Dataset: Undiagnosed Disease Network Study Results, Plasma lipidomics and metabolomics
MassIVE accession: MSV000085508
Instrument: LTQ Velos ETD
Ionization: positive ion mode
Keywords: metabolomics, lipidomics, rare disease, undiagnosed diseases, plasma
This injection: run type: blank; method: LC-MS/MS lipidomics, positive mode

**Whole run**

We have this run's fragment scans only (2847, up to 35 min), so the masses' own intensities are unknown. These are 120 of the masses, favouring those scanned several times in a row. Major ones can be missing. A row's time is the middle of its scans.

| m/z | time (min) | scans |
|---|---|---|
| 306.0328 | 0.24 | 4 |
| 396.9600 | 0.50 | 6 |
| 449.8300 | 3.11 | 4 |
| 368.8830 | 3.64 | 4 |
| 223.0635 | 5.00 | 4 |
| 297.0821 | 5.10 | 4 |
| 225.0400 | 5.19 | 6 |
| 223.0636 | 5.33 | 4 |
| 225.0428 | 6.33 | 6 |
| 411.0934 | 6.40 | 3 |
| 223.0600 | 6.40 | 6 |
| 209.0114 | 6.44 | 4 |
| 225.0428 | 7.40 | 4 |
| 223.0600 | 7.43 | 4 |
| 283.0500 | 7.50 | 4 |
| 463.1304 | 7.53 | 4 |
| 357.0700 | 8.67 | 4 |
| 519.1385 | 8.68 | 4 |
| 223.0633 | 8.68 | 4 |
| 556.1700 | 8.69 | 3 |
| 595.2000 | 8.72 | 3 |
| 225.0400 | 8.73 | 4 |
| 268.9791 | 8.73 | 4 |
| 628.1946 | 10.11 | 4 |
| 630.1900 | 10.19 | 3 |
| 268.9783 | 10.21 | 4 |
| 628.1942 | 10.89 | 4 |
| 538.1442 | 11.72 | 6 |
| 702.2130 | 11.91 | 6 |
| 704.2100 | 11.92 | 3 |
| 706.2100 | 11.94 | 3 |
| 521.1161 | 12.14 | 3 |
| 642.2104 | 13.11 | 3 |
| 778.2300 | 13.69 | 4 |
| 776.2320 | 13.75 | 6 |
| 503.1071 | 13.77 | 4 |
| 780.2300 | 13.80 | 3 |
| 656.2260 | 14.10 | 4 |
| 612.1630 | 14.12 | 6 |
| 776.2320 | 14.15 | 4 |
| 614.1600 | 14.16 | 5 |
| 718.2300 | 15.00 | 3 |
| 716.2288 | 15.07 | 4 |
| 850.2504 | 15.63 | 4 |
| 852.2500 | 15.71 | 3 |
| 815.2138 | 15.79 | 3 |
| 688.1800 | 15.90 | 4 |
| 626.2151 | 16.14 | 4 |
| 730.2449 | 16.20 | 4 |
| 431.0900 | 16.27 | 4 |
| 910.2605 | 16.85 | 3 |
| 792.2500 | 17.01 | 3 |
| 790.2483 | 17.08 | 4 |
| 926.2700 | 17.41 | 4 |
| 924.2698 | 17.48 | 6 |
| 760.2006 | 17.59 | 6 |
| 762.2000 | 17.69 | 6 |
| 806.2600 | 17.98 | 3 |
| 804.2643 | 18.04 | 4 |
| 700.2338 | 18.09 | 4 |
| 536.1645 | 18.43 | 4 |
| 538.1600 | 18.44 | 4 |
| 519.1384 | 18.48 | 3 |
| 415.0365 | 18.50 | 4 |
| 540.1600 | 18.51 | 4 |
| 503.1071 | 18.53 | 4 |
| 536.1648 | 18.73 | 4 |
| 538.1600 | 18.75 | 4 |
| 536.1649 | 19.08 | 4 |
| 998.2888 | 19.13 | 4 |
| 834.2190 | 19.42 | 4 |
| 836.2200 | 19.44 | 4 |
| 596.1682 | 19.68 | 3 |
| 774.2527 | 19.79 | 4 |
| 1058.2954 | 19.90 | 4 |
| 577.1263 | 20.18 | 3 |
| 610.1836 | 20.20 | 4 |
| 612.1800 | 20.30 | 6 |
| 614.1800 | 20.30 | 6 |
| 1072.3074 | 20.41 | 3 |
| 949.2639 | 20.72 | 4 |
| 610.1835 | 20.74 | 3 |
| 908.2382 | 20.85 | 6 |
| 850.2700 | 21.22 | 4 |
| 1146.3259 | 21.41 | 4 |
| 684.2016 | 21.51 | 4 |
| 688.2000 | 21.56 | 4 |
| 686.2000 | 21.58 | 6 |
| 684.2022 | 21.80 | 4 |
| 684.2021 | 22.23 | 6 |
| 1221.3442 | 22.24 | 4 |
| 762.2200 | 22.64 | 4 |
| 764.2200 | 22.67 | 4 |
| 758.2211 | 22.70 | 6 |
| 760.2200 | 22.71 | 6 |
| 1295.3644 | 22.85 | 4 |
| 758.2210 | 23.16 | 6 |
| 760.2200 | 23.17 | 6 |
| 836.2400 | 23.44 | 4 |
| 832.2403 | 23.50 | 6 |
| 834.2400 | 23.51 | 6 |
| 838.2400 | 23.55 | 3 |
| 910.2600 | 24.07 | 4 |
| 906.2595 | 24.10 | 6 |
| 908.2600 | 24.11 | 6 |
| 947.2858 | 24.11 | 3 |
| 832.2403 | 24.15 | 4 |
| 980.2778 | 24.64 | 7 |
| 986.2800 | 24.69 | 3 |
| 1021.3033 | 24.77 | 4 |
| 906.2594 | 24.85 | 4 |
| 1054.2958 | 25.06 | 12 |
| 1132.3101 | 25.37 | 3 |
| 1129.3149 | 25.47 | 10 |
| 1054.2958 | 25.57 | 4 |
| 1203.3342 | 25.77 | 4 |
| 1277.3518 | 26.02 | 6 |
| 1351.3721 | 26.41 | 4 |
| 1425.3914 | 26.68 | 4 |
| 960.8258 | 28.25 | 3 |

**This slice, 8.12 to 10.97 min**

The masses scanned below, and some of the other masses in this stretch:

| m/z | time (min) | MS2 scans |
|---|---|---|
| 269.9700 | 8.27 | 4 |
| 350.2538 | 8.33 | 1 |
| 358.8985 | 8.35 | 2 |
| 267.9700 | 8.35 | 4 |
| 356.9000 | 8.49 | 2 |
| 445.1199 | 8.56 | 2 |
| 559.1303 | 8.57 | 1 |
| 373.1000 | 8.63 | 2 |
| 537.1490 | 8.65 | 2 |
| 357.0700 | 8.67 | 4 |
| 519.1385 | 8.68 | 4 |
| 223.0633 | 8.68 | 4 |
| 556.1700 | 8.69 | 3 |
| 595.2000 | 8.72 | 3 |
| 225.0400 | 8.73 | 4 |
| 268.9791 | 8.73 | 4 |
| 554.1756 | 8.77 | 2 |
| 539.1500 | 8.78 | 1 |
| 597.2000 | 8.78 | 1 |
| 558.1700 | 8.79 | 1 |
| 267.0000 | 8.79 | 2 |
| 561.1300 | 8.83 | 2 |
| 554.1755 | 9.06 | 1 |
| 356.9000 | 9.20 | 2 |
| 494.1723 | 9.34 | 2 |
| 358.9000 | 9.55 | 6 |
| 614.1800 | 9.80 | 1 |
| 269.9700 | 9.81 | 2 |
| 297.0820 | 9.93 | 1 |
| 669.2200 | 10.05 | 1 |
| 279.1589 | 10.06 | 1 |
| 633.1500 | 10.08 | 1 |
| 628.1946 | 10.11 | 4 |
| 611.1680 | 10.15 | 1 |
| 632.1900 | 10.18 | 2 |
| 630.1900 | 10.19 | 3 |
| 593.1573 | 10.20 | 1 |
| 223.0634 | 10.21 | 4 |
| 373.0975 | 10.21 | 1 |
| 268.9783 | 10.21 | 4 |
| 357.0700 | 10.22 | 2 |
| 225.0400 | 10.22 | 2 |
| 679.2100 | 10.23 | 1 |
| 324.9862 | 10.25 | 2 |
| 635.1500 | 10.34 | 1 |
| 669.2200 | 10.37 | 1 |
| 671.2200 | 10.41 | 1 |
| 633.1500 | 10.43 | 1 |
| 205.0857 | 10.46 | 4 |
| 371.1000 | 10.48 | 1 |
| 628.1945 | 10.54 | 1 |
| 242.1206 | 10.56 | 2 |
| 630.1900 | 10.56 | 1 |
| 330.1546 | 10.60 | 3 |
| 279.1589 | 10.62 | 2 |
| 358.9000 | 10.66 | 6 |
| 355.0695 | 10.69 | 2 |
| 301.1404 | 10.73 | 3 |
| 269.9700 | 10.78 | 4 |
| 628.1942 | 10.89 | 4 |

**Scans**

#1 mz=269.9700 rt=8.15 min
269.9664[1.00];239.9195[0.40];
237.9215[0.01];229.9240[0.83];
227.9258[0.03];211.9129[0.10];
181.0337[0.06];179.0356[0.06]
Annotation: Likely inorganic or metal-containing ion. Confidence 0.80.

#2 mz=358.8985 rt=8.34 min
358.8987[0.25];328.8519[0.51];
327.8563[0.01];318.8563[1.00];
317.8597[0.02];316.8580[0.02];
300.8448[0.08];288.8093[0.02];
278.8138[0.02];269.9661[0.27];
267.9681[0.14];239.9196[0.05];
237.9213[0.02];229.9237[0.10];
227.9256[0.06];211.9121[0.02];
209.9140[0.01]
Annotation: Likely inorganic or metal-containing ion. Confidence 0.80.

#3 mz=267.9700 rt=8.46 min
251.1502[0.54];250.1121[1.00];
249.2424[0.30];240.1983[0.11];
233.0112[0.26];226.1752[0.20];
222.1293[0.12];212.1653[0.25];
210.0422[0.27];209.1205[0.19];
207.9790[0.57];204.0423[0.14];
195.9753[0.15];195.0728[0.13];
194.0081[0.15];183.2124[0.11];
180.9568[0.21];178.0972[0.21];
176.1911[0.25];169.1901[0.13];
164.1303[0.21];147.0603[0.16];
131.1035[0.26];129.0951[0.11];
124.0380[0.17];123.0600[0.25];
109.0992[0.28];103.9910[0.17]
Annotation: Likely inorganic or metal-containing ion. This scan alone may not settle the call. Confidence 0.78.

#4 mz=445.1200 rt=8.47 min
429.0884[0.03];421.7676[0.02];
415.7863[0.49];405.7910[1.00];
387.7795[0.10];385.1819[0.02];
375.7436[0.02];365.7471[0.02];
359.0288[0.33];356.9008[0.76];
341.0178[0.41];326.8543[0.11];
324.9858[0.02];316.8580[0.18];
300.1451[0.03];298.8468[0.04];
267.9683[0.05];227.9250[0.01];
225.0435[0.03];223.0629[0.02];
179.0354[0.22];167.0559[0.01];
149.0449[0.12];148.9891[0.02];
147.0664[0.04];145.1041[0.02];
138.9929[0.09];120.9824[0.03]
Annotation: Likely siloxane background ion. Confidence 0.95.

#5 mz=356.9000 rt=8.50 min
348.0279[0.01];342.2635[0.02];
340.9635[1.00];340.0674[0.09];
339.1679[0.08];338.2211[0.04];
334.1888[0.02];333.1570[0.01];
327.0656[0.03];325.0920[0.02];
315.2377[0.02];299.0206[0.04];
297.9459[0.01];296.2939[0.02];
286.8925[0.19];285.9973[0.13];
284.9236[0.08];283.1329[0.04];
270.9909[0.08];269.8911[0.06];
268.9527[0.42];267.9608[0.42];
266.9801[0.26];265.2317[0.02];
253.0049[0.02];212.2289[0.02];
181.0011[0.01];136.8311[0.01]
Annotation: Likely inorganic or metal-containing ion. This scan alone may not settle the call. Confidence 0.78.

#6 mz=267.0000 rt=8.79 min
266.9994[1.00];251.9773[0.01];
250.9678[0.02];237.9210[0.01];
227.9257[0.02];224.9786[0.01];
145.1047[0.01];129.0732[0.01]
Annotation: Likely inorganic or metal-containing ion. Confidence 0.80.

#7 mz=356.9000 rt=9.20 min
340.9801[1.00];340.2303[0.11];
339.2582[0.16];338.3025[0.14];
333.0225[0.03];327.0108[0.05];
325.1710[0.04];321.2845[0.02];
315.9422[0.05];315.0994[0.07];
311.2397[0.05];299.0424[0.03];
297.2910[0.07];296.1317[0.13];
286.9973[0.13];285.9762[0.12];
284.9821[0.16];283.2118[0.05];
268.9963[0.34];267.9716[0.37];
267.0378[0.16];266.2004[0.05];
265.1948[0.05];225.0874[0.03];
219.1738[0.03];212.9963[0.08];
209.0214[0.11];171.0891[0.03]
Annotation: Likely inorganic or metal-containing ion. This scan alone may not settle the call. Confidence 0.78.

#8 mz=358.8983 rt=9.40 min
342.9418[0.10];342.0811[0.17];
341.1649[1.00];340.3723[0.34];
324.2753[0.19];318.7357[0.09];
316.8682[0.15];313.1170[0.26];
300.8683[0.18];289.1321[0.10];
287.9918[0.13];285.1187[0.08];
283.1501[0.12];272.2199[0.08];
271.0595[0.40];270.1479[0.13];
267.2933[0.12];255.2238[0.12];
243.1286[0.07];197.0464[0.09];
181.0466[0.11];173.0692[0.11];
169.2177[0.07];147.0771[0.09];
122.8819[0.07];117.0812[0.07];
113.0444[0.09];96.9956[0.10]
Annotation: Likely inorganic or metal-containing ion. This scan alone may not settle the call. Confidence 0.78.

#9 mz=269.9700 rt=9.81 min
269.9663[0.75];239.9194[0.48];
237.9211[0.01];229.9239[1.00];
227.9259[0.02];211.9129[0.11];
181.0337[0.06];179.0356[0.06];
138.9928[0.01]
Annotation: Likely inorganic or metal-containing ion. Confidence 0.80.

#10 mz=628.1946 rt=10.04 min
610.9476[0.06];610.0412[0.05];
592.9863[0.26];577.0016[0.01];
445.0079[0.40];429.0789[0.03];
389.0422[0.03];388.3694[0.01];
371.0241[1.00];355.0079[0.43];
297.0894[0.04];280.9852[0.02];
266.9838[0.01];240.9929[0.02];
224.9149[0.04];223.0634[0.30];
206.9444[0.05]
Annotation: Likely siloxane background ion. This scan alone may not settle the call. Confidence 0.93.

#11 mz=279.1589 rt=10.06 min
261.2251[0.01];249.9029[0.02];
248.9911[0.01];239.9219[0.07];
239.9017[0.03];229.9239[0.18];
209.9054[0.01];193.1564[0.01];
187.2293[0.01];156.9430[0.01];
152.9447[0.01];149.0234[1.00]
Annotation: Likely formula C16H22O4 ([M+H]+, ion C16H23O4+). Confidence 0.91. Likely class: Benzene and substituted derivatives. This scan alone may not settle the call.

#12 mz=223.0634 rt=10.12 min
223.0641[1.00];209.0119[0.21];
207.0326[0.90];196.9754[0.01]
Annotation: Likely siloxane background ion. This scan alone may not settle the call. Confidence 0.93.

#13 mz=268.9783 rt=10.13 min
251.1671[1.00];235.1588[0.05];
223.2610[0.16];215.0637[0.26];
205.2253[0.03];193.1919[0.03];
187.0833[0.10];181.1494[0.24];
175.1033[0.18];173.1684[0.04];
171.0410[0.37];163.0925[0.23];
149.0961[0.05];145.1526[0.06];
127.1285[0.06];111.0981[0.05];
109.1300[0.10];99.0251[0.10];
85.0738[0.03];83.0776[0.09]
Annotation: Likely inorganic or metal-containing ion. This scan alone may not settle the call. Confidence 0.78.

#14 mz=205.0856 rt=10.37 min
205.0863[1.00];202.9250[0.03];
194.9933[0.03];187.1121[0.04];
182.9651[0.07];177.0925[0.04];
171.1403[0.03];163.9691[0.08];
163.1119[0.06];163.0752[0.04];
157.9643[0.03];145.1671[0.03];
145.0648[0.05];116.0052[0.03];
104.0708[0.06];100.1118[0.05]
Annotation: Ion formula probably C12H13O3+. This scan alone may not settle the call.

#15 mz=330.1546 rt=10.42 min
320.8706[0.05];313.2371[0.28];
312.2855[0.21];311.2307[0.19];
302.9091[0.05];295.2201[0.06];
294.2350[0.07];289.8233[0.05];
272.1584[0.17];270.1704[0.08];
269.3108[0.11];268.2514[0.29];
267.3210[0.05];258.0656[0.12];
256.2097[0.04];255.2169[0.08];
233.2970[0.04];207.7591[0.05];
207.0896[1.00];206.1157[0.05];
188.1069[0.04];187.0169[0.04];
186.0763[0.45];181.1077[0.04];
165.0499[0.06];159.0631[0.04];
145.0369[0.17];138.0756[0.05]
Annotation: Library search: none. Formula candidates: C15H24NO7+ 0.09.

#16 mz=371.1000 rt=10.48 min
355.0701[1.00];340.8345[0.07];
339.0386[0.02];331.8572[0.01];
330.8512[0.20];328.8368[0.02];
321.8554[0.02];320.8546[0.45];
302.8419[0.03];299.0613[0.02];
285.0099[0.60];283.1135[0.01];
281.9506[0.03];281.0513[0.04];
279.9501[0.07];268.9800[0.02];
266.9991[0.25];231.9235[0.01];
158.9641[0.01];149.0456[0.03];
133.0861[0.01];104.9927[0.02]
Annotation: Likely siloxane background ion. Confidence 0.95.

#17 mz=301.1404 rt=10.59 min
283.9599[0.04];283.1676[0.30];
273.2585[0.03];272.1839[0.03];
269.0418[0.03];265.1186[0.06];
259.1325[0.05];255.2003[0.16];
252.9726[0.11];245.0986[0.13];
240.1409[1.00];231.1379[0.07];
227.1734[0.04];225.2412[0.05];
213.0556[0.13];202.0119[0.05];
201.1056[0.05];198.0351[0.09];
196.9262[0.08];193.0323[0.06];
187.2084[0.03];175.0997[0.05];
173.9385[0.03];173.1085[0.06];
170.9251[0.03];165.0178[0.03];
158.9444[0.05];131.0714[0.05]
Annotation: Ion formula C16H22NaO4+; adduct and structure open. This ion alone may not settle the call. Some main peaks are unassigned, so the spectrum may be mixed.

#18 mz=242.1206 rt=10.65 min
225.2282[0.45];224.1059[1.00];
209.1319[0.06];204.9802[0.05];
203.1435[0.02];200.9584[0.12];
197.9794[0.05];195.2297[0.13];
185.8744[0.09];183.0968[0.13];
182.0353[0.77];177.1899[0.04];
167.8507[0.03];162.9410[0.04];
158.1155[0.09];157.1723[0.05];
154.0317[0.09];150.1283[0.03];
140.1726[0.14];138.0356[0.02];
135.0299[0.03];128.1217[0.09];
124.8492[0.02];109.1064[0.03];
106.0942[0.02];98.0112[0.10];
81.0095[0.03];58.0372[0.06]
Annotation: Ion formula probably C12H20NO2S+. This scan alone may not settle the call. Some main peaks are unassigned, so the spectrum may be mixed.

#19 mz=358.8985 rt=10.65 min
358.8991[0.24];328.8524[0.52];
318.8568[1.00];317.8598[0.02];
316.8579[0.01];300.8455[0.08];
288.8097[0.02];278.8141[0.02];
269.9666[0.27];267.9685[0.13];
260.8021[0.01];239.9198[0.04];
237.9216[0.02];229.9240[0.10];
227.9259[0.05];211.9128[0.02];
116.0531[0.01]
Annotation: Likely inorganic or metal-containing ion. Confidence 0.80.

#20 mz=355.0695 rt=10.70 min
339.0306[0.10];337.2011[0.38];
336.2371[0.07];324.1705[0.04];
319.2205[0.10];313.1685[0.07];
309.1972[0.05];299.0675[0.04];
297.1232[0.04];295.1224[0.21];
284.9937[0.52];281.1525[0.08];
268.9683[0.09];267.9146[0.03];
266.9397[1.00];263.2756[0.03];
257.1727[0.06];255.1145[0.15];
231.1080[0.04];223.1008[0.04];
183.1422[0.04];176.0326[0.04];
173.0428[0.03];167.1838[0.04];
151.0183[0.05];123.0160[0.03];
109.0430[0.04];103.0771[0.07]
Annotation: Likely siloxane background ion. This scan alone may not settle the call. Confidence 0.93.

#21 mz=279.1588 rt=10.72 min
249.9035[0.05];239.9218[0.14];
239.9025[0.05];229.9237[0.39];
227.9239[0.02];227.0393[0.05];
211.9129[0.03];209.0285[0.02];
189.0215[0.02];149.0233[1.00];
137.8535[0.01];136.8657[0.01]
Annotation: Tentatively Dibutyl phthalate, CCCCOC(=O)c1ccccc1C(=O)OCCCC or a related isomer (C16H22O4, [M+H]+). Confidence 0.70.

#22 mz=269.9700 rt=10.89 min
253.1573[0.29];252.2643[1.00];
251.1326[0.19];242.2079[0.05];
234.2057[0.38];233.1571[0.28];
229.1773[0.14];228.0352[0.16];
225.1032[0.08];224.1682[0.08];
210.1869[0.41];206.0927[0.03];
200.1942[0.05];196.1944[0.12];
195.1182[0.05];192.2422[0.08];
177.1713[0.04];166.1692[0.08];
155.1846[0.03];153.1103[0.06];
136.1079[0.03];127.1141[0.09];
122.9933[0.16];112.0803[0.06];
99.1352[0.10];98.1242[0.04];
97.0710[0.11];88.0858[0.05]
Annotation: Likely inorganic or metal-containing ion. This scan alone may not settle the call. Confidence 0.78.

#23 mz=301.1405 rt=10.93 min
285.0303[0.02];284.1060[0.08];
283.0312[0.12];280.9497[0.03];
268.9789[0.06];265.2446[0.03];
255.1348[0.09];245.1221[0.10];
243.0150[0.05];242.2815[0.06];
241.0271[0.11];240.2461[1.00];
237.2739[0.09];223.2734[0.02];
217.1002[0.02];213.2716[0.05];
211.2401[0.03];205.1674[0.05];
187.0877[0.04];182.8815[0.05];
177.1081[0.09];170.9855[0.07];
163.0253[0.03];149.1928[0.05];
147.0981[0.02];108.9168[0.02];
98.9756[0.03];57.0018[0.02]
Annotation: Ion formula probably C16H22NaO4+. This scan alone may not settle the call. Some main peaks are unassigned, so the spectrum may be mixed.

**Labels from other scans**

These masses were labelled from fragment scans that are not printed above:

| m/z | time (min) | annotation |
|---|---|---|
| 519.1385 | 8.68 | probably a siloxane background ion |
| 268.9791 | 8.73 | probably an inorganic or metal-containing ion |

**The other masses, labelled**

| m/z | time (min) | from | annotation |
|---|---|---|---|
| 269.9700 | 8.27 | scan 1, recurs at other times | probably an inorganic or metal-containing ion (perhaps background, or a peak's tail) |
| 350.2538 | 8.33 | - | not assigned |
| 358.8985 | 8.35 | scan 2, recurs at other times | probably an inorganic or metal-containing ion (perhaps background, or a peak's tail) |
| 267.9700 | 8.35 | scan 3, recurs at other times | probably an inorganic or metal-containing ion (perhaps background, or a peak's tail) |
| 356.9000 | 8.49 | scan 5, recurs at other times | probably an inorganic or metal-containing ion (perhaps background, or a peak's tail) |
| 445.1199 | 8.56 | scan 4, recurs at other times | probably a siloxane background ion (perhaps background, or a peak's tail) |
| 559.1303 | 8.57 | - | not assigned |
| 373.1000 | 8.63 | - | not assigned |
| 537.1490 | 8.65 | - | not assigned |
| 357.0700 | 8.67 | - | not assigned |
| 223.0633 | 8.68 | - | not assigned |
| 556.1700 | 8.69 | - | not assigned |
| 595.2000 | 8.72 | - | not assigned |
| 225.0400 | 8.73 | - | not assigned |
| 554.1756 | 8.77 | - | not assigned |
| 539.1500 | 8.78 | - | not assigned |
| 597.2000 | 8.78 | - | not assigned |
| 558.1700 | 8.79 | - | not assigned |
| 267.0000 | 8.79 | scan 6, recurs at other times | probably an inorganic or metal-containing ion (perhaps background, or a peak's tail) |
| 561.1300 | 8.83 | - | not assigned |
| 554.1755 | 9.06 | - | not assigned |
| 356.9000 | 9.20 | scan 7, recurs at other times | probably an inorganic or metal-containing ion (perhaps background, or a peak's tail) |
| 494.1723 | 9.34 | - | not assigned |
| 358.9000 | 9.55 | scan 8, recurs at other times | probably an inorganic or metal-containing ion (perhaps background, or a peak's tail) |
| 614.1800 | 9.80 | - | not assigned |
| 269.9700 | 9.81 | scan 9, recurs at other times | probably an inorganic or metal-containing ion (perhaps background, or a peak's tail) |
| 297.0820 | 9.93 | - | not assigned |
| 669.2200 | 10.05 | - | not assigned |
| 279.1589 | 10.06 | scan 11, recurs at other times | probably C16H22O4 [M+H]+ (perhaps background, or a peak's tail) |
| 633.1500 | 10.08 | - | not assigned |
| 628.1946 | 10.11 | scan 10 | probably a siloxane background ion |
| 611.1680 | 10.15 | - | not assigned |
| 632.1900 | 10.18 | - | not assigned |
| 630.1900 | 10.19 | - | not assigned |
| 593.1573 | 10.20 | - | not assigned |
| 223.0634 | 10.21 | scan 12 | probably a siloxane background ion |
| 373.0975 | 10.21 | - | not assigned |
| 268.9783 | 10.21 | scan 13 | probably an inorganic or metal-containing ion |
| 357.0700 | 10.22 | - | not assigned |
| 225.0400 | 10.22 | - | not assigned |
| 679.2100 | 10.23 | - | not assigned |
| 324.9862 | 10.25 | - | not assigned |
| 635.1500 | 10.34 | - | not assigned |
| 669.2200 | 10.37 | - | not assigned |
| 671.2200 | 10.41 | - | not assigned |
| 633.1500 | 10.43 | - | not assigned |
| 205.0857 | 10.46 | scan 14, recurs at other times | tentatively C12H13O3+ (perhaps background, or a peak's tail) |
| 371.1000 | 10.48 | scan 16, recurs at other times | probably a siloxane background ion (perhaps background, or a peak's tail) |
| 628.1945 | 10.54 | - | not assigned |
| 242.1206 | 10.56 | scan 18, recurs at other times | tentatively C12H20NO2S+ (the spectrum may be mixed) (perhaps background, or a peak's tail) |
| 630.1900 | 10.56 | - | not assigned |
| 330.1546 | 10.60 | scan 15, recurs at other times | not assigned (perhaps background, or a peak's tail) |
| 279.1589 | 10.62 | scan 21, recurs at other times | tentatively Dibutyl phthalate or an isomer, C16H22O4 [M+H]+, usually a lab contaminant (perhaps background, or a peak's tail) |
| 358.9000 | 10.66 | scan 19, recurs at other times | probably an inorganic or metal-containing ion (perhaps background, or a peak's tail) |
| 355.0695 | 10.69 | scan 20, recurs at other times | probably a siloxane background ion (perhaps background, or a peak's tail) |
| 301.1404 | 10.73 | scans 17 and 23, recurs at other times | probably C16H22NaO4+ (the spectrum may be mixed) (perhaps background, or a peak's tail) |
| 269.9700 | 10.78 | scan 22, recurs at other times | probably an inorganic or metal-containing ion (perhaps background, or a peak's tail) |
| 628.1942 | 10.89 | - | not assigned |